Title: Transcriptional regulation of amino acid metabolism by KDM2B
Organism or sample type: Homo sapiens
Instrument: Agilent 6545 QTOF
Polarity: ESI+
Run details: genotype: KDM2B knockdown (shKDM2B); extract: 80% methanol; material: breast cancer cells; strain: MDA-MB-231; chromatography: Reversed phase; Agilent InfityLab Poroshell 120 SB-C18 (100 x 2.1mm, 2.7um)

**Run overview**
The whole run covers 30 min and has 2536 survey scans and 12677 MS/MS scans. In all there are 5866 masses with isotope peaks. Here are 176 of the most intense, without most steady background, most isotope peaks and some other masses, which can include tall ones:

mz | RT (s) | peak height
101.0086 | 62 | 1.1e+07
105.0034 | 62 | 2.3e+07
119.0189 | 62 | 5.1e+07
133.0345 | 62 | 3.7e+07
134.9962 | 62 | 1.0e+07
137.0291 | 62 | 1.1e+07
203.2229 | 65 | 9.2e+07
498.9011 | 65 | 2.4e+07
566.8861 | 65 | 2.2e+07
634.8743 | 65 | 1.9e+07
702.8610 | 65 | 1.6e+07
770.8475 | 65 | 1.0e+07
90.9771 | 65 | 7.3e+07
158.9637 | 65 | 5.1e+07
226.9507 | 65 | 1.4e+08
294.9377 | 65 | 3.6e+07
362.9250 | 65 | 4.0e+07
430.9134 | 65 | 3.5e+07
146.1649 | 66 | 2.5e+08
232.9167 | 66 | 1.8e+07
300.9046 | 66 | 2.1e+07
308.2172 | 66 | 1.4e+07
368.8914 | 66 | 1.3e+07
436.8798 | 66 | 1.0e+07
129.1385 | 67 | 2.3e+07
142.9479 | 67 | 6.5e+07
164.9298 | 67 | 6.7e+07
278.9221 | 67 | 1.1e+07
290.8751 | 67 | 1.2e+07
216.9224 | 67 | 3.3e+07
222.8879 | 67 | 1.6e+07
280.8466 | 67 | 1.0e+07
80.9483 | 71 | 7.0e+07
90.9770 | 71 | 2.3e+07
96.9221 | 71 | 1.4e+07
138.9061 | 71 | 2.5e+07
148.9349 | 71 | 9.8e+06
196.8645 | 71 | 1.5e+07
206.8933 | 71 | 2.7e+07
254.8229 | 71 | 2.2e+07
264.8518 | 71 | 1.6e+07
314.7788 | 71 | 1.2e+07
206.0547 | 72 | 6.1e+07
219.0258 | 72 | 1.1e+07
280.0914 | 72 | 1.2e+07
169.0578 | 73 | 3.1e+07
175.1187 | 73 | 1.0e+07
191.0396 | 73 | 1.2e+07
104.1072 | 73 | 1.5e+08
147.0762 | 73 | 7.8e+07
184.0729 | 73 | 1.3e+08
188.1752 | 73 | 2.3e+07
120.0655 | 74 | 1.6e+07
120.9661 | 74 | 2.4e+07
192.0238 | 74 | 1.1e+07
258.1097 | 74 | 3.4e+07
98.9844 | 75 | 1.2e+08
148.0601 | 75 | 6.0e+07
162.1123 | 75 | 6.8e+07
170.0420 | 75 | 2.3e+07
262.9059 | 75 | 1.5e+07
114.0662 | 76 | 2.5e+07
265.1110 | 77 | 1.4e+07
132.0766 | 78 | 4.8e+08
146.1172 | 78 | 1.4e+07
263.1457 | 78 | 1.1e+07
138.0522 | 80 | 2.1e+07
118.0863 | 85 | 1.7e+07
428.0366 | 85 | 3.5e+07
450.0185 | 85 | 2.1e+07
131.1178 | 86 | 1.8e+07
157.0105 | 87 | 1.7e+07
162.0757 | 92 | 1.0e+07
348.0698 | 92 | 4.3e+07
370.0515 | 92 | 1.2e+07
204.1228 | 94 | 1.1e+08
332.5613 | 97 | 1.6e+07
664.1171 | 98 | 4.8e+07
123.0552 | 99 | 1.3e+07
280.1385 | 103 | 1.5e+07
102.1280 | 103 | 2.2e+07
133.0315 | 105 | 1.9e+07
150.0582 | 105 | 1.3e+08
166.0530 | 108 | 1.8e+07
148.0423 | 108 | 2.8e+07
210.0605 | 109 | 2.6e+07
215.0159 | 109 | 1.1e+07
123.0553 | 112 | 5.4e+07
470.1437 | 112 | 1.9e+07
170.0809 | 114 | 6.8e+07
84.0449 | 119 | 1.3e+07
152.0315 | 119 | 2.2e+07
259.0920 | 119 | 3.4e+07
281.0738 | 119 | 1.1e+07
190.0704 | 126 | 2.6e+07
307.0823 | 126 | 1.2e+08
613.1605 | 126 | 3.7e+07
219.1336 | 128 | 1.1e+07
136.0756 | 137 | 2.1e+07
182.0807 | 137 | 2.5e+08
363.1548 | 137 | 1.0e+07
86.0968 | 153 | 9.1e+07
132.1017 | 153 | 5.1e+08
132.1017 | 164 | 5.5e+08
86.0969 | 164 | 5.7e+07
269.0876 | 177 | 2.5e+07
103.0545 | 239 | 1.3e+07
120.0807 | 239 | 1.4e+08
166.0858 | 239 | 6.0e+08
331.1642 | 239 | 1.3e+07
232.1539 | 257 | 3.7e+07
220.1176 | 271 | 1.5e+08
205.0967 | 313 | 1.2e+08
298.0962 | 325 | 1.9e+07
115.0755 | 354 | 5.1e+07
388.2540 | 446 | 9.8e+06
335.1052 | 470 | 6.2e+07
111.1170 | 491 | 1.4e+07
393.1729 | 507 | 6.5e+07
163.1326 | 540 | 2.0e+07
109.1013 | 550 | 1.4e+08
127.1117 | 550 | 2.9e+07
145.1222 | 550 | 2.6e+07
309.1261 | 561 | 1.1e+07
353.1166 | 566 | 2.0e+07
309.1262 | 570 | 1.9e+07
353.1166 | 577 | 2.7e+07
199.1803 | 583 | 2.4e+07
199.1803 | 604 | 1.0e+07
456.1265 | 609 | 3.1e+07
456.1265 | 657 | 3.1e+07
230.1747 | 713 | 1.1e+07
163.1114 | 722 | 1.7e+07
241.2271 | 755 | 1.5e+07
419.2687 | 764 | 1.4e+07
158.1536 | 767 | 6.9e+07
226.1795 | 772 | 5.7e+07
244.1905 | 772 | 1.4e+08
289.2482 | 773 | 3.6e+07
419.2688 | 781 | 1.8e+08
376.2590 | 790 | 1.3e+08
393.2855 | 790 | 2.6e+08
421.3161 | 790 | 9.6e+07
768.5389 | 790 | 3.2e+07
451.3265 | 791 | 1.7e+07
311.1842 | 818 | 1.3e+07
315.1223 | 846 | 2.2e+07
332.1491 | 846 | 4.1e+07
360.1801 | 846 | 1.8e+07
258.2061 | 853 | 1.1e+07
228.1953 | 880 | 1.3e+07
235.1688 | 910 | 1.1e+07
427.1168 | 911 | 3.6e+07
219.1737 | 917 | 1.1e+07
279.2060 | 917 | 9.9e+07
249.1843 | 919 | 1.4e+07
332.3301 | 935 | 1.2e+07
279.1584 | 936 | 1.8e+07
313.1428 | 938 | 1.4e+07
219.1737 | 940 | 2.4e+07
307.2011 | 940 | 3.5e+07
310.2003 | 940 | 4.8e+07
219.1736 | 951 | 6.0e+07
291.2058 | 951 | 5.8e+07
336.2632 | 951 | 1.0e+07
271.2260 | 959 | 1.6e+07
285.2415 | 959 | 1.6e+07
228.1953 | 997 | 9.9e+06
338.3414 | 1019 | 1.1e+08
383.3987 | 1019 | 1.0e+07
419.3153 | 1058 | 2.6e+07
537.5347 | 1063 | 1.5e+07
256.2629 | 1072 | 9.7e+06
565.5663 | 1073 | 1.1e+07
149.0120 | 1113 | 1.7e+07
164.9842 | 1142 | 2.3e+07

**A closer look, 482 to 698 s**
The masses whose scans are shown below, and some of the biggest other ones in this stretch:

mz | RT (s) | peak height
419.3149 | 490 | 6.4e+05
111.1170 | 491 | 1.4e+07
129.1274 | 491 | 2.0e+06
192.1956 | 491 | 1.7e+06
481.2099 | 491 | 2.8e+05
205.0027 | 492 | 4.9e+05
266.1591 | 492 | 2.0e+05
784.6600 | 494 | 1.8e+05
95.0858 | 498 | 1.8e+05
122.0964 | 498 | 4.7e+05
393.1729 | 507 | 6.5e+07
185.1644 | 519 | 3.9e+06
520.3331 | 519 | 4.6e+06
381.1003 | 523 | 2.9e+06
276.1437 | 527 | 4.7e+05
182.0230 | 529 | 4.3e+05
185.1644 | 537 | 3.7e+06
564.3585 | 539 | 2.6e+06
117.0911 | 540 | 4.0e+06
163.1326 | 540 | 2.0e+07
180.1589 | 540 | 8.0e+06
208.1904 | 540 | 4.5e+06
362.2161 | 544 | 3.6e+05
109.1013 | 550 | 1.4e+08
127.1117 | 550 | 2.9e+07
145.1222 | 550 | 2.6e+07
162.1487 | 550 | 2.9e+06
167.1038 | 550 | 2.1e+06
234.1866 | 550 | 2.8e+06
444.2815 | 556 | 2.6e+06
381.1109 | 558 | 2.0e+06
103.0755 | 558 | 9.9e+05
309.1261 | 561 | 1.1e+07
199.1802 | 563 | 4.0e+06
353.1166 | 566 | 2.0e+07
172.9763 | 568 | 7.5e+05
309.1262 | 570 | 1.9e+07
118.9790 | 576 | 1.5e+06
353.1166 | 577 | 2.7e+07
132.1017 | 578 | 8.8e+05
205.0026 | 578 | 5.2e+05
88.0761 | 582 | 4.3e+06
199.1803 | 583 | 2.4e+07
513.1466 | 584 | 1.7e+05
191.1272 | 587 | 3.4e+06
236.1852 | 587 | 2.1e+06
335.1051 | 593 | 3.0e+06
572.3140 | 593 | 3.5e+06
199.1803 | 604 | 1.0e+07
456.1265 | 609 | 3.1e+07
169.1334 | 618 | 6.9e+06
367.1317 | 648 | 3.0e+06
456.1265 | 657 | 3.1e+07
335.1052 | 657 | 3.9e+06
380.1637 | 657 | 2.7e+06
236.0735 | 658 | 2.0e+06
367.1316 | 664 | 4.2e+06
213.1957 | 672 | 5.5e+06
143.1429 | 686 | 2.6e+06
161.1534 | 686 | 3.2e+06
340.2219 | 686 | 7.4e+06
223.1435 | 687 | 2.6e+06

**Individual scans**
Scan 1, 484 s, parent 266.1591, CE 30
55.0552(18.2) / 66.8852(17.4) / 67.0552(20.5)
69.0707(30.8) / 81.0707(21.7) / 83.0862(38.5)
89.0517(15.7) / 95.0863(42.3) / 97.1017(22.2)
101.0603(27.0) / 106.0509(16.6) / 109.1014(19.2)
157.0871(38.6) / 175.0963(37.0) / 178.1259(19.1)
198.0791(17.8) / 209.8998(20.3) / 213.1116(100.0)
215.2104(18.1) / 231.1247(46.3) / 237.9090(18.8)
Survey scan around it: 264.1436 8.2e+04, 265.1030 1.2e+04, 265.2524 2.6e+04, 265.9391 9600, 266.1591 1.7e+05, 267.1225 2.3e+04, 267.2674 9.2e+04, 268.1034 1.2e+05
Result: Composition C11H24NO6+; not identified further.
Peak formulas, by exact mass:
  m/z 55.0552 C4H7+
  m/z 67.0552 C5H7+
  m/z 69.0707 C5H9+
  m/z 81.0707 C6H9+
  m/z 83.0862 C6H11+
  m/z 95.0863 C7H11+
  m/z 97.1017 C7H13+
  m/z 101.0603 C5H9O2+
  m/z 109.1014 C8H13+
  m/z 157.0871 C8H13O3+
  m/z 175.0963 C8H15O4+ (C3H9NO2 lost)

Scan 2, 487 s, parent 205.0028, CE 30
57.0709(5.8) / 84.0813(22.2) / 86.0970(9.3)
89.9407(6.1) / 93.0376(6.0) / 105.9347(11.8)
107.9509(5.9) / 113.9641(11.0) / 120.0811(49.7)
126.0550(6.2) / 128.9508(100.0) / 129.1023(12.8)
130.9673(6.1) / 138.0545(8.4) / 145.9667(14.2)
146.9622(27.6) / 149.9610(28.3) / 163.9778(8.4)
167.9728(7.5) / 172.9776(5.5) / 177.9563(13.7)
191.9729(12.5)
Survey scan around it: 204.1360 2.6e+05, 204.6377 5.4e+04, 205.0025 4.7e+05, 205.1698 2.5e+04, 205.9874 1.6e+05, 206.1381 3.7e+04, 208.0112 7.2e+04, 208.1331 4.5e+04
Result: Likely iron adduct ion: FeC5H11NO4+.

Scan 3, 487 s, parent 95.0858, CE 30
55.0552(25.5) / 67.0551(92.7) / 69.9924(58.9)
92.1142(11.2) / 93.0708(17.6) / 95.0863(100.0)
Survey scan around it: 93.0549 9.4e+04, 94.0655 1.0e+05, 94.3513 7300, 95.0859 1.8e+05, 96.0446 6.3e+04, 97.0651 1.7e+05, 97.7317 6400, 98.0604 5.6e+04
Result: Tentative composition C7H11+.
Peak formulas, by exact mass:
  m/z 55.0552 C4H7+ (C3H4 lost)
  m/z 67.0551 C5H7+ (C2H4 lost)
  m/z 95.0863 C7H11+ (precursor)

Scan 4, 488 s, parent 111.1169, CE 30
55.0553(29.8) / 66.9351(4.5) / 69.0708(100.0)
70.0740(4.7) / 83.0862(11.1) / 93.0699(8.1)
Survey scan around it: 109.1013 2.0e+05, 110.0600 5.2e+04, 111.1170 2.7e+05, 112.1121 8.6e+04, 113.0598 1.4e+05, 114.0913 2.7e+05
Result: Composition C8H15+; not identified further. A better scan would help confirm this.
Peak formulas, by exact mass:
  m/z 55.0553 C4H7+ (C4H8 lost)
  m/z 69.0708 C5H9+ (C3H6 lost)
  m/z 83.0862 C6H11+ (C2H4 lost)

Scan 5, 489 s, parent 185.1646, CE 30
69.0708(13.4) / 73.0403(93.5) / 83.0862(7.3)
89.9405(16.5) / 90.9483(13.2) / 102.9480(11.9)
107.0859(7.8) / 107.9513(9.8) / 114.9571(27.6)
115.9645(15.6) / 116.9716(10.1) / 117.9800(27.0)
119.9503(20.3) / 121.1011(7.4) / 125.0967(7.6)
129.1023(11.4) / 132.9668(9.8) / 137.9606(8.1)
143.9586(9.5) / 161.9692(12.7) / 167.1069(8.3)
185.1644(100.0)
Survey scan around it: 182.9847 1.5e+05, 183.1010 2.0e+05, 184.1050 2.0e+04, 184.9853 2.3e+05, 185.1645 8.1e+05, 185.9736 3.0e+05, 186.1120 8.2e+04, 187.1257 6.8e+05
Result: Tentative composition C10H21N2O+.

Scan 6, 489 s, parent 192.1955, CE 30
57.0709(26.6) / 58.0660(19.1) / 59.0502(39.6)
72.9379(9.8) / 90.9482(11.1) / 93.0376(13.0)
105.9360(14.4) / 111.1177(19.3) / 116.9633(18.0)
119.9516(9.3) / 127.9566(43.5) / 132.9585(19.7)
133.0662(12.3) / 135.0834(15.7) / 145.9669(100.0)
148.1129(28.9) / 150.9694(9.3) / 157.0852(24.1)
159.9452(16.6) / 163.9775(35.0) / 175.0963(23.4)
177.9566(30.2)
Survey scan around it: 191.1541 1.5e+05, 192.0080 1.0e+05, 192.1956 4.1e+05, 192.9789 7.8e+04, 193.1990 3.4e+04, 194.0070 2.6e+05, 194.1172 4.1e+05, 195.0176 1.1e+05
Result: Ion C10H26NO2+, likely [M+NH4]+ of C10H22O2; structure open. Much of the strong signal is not assigned to this ion.

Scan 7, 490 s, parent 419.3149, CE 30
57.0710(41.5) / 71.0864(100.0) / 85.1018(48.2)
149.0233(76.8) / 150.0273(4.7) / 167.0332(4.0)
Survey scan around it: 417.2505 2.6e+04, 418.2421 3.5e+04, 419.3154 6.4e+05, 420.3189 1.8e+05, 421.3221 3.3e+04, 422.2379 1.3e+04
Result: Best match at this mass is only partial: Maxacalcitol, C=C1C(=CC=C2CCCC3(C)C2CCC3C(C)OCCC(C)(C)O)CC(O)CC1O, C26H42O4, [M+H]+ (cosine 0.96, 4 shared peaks). Formula candidates: C26H43O4+ 0.90. Assuming C26H43O4+: peaks explained: 149.0233 C8H5O3+, 85.1018 C6H13+, 71.0864 C5H11+, 57.0710 C4H9+.

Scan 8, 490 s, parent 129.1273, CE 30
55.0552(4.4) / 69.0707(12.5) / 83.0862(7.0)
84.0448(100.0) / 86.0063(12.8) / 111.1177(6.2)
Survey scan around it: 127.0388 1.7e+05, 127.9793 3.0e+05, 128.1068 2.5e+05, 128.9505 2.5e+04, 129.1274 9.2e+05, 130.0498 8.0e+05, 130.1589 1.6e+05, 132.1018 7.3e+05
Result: Composition C8H17O+; not identified further. This ion alone may not settle the call. Much of the strong signal is not assigned to this ion.

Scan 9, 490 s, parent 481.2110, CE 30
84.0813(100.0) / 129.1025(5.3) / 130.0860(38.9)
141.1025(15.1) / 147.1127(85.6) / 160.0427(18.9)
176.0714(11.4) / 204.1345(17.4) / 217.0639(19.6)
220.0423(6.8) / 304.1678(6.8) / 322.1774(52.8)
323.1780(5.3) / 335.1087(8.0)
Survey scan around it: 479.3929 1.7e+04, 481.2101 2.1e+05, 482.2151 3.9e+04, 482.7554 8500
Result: [M+H]+ of C22H32N4O6S; a weak lead is penicilloyl polylysine, CC1(C)SC(C(NC(=O)Cc2ccccc2)C(=O)NCCCCC(N)C(=O)O)NC1C(=O)O or something close to it. Likely class: Carboxylic acids and derivatives.
Candidates for C22H32N4O6S [M+H]+, with the chance of each:
  penicilloyl polylysine, CC1(C)SC(C(NC(=O)Cc2ccccc2)C(=O)NCCCCC(N)C(=O)O)NC1C(=O)O 0.33
  something else 0.67
Peak formulas, by exact mass:
  m/z 84.0813 C5H10N+
  m/z 129.1025 C6H13N2O+
  m/z 130.0860 C6H12NO2+
  m/z 141.1025 C7H13N2O+
  m/z 147.1127 C6H15N2O2+
  m/z 160.0427 C6H10NO2S+
  m/z 176.0714 C10H10NO2+
  m/z 204.1345 C8H18N3O3+
  m/z 322.1774 C16H24N3O4+

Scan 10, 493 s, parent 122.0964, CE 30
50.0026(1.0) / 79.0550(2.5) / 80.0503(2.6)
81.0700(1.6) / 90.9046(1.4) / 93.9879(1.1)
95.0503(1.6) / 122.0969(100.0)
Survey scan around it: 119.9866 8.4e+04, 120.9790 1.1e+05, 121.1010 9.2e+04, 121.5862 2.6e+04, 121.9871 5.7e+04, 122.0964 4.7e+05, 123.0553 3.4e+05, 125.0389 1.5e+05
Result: Composition C8H12N+; not identified further.
Peak formulas, by exact mass:
  m/z 50.0026 C3N+ (C5H12 lost)
  m/z 79.0550 C6H7+ (C2H5N lost)
  m/z 80.0503 C5H6N+ (C3H6 lost)
  m/z 81.0700 C6H9+ (C2H3N lost)
  m/z 122.0969 C8H12N+ (precursor)

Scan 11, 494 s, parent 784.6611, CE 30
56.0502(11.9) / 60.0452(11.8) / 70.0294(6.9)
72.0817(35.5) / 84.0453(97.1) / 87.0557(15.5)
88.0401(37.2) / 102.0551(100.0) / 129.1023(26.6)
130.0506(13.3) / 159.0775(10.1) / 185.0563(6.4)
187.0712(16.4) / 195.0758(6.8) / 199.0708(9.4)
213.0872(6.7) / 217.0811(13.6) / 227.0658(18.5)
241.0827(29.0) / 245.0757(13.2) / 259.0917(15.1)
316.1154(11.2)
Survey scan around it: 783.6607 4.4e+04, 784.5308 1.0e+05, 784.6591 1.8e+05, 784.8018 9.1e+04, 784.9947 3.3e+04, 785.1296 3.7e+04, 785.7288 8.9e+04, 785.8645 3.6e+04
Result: Fragments with one fitting formula: 159.0775 C6H11N2O3+, 130.0506 C5H8NO3+, 102.0551 C4H8NO2+, 88.0401 C3H6NO2+, 87.0557 C3H7N2O+, 70.0294 C3H4NO+, 60.0452 C2H6NO+, 56.0502 C3H6N+. The spectrum may be mixed.

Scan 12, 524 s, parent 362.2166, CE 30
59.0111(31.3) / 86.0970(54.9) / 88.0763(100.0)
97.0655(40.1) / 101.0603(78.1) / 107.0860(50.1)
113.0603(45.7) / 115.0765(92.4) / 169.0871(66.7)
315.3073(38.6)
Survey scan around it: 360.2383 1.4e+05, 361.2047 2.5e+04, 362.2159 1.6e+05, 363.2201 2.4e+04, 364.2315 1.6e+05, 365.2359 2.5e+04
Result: Tentative composition C17H32NO7+. A better scan would help confirm this.
Peak formulas, by exact mass:
  m/z 86.0970 C5H12N+
  m/z 88.0763 C4H10NO+
  m/z 97.0655 C6H9O+
  m/z 101.0603 C5H9O2+
  m/z 107.0860 C8H11+
  m/z 113.0603 C6H9O2+
  m/z 115.0765 C6H11O2+
  m/z 169.0871 C9H13O3+

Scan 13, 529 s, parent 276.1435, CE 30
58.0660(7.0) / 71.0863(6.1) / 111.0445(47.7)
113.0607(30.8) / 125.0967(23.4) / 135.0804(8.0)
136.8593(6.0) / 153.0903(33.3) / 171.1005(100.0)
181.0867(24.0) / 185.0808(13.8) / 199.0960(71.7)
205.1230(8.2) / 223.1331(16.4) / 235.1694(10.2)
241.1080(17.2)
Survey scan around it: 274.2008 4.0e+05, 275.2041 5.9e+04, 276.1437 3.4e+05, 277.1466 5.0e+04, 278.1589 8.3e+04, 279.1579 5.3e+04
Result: Ion C12H22NO6+, likely [M+NH4]+ of C12H18O6; structure open.

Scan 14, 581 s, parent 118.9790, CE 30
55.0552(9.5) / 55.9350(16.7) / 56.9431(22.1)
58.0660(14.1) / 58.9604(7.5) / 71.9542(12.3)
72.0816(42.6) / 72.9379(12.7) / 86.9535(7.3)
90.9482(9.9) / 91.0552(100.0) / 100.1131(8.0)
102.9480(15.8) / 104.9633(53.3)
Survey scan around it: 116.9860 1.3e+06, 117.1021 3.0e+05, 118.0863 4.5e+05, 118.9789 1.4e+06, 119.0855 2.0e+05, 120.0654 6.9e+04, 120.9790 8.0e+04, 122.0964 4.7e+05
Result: Reads as inorganic or metal-containing ion. A better scan would help confirm this.

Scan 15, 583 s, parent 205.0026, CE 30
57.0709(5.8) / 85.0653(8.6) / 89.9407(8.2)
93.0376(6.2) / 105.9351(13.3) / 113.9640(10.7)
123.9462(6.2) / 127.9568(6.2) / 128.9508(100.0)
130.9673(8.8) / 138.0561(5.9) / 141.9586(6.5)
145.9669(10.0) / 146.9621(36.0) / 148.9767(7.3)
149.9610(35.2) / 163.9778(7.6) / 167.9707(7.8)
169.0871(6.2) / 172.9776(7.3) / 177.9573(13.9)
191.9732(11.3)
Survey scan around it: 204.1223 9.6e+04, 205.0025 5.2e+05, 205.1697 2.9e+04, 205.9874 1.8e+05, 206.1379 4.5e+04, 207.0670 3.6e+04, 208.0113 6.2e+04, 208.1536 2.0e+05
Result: Reads as inorganic or metal-containing ion.

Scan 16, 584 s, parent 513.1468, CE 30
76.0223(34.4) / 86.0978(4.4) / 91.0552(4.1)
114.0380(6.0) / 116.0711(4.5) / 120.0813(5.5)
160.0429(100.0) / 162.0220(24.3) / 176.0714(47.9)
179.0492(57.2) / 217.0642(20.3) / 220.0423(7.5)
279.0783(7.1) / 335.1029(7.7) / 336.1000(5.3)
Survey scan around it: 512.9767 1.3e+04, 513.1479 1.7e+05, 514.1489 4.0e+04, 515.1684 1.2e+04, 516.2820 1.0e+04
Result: Ion C21H29N4O7S2+, likely [M+H]+ of C21H28N4O7S2; structure open.
Candidates for C21H28N4O7S2 [M+H]+, with the chance of each:
  CC1(C)SC(C(NC(=O)Cc2ccccc2)C(=O)NC(CS)C(=O)NCC(=O)O)NC1C(=O)O (in silico) 0.13
  something else 0.87
Peak formulas, by exact mass:
  m/z 76.0223 C2H6NS+
  m/z 91.0552 C7H7+
  m/z 114.0380 C5H8NS+
  m/z 116.0711 C5H10NO2+
  m/z 120.0813 C8H10N+
  m/z 160.0429 C6H10NO2S+
  m/z 162.0220 C5H8NO3S+
  m/z 176.0714 C10H10NO2+

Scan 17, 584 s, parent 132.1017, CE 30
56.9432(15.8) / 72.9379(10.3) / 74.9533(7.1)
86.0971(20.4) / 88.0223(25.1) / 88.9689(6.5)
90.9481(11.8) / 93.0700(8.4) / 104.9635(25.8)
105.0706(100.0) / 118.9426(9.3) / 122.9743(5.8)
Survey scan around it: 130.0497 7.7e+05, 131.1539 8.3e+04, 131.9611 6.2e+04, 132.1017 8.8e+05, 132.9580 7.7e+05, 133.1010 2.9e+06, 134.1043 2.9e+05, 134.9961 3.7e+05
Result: Ion C6H14NO2+, likely [M+H]+ of C6H13NO2; structure open. Much of the strong signal is not assigned to this ion.

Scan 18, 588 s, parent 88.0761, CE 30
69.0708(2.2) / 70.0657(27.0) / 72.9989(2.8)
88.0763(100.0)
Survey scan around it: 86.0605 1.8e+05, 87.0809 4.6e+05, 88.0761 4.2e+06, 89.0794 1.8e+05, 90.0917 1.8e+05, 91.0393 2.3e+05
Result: Composition C4H10NO+; not identified further.
Candidates, with the chance of each:
  Diethanolamine, OCCNCCO as [M+H-H2O]+ 0.28
  1,2-dimethylaziridin-2-ol, CN1CC1(C)O as [M+H]+ 0.05
  2-(1-Aziridinyl)ethanol, OCCN1CC1 as [M+H]+ 0.04
  something else 0.63
Peak formulas, by exact mass:
  m/z 70.0657 C4H8N+ (H2O lost)
  m/z 88.0763 C4H10NO+ (precursor)

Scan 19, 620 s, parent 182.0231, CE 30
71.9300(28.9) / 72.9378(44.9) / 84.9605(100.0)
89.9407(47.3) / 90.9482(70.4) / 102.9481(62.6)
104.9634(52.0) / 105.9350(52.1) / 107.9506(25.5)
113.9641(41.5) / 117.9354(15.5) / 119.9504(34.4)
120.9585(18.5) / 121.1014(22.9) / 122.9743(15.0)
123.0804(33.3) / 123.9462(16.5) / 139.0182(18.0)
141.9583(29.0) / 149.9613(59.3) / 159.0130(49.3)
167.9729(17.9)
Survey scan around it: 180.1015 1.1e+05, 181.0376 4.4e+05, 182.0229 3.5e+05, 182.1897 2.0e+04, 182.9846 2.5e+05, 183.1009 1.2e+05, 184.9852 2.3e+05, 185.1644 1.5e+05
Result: Reads as inorganic or metal-containing ion.

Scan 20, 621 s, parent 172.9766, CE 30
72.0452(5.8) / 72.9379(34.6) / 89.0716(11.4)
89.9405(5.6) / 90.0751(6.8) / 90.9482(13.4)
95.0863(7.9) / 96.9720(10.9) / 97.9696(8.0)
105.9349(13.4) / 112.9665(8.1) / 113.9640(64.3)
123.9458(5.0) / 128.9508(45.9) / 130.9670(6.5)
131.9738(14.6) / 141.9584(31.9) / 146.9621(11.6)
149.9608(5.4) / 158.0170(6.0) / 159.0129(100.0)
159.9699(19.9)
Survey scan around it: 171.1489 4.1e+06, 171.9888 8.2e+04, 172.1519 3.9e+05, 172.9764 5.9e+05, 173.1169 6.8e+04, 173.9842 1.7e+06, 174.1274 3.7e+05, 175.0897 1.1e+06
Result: Reads as inorganic or metal-containing ion.

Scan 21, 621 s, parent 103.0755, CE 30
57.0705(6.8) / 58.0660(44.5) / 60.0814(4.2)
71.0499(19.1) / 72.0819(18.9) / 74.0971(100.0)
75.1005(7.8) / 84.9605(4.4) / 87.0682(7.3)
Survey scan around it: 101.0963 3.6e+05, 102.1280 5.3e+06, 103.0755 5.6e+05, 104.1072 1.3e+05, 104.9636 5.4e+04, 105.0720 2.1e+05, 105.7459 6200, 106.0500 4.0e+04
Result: Tentative composition C5H11O2+.

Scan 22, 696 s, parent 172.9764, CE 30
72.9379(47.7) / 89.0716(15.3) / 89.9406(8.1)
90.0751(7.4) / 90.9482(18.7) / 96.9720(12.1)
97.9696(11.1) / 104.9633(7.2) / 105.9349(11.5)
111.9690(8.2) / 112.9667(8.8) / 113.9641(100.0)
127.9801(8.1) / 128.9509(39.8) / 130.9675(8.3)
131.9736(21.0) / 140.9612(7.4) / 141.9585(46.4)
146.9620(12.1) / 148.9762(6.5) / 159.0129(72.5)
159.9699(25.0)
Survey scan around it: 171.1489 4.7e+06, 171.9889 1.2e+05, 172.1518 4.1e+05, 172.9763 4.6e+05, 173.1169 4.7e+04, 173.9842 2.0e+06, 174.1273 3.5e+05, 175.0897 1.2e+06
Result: Reads as inorganic or metal-containing ion.

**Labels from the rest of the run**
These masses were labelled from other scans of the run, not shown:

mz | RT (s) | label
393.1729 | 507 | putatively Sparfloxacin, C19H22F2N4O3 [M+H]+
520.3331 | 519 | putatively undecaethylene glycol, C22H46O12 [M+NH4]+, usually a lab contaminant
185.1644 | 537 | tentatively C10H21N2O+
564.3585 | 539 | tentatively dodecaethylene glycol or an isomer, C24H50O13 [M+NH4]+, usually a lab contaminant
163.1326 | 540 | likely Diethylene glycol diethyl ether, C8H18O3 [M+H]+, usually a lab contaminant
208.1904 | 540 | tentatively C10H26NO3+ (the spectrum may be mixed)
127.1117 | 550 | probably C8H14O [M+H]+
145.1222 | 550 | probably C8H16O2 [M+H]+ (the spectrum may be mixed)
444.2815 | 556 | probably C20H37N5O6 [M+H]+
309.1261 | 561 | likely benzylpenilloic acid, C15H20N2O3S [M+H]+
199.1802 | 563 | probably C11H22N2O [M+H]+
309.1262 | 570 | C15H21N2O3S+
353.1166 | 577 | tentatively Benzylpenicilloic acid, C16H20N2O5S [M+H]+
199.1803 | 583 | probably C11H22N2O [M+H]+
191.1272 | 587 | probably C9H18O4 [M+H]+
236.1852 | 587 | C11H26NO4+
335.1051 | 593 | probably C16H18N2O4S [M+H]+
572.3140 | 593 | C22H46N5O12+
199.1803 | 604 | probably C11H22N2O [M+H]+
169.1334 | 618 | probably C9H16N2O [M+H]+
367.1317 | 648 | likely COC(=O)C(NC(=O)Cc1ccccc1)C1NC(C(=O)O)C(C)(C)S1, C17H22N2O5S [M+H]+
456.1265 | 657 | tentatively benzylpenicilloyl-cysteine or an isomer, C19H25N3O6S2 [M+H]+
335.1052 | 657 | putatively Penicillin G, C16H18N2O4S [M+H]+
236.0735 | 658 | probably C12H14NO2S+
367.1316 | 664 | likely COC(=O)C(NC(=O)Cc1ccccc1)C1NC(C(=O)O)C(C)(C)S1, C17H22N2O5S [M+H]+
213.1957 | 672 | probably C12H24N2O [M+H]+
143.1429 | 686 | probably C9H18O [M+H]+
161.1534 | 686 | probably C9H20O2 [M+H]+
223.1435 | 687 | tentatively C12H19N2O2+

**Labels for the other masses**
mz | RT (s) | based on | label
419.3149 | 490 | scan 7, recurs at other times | unassigned (perhaps background, or a peak's tail)
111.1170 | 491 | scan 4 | probably C8H15+
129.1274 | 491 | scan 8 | probably C8H17O+ (the spectrum may be mixed)
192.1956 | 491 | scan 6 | probably C10H22O2 [M+NH4]+ (the spectrum may be mixed)
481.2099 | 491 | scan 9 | tentatively penicilloyl polylysine or an isomer, C22H32N4O6S [M+H]+
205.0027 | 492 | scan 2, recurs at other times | probably an iron adduct ion (perhaps background, or a peak's tail)
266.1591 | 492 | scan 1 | C11H24NO6+
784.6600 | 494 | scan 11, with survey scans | probably an isotope peak of 784.3289
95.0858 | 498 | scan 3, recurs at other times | tentatively C7H11+ (perhaps background, or a peak's tail)
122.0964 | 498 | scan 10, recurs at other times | C8H12N+ (perhaps background, or a peak's tail)
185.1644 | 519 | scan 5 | tentatively C10H21N2O+
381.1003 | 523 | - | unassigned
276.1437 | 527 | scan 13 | probably C12H18O6 [M+NH4]+
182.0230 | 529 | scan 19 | probably an inorganic or metal-containing ion
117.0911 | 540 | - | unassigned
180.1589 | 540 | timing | probably [M+NH4]+ of the molecule that gives 163.1326 (likely Diethylene glycol diethyl ether), usually a lab contaminant
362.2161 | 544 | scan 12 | tentatively C17H32NO7+
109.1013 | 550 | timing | probably [M+H-2H2O]+ of the molecule that gives 145.1222 (C8H16O2)
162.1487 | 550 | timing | probably [M+NH4]+ of the molecule that gives 145.1222 (C8H16O2)
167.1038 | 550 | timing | probably [M+Na]+ of the molecule that gives 145.1222 (C8H16O2)
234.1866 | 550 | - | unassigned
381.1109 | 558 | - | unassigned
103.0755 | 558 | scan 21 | tentatively C5H11O2+
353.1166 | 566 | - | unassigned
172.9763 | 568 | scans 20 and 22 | probably an inorganic or metal-containing ion
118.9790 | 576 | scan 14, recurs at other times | probably an inorganic or metal-containing ion (perhaps background, or a peak's tail)
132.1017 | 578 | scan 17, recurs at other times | probably C6H13NO2 [M+H]+ (the spectrum may be mixed) (perhaps background, or a peak's tail)
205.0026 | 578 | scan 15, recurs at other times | probably an inorganic or metal-containing ion (perhaps background, or a peak's tail)
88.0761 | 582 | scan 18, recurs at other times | C4H10NO+ (perhaps background, or a peak's tail)
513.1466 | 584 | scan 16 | probably C21H28N4O7S2 [M+H]+
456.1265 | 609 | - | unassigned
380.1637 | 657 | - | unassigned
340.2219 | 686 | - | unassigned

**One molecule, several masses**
- At 540 s, 2 masses probably come from one molecule, likely Diethylene glycol diethyl ether (C8H18O3), usually a lab contaminant: 163.1326 [M+H]+ and 180.1589 [M+NH4]+.
- At 550 s, 4 masses probably come from one molecule, C8H16O2: 145.1222 [M+H]+, 167.1038 [M+Na]+, 162.1487 [M+NH4]+ and 109.1013 [M+H-2H2O]+.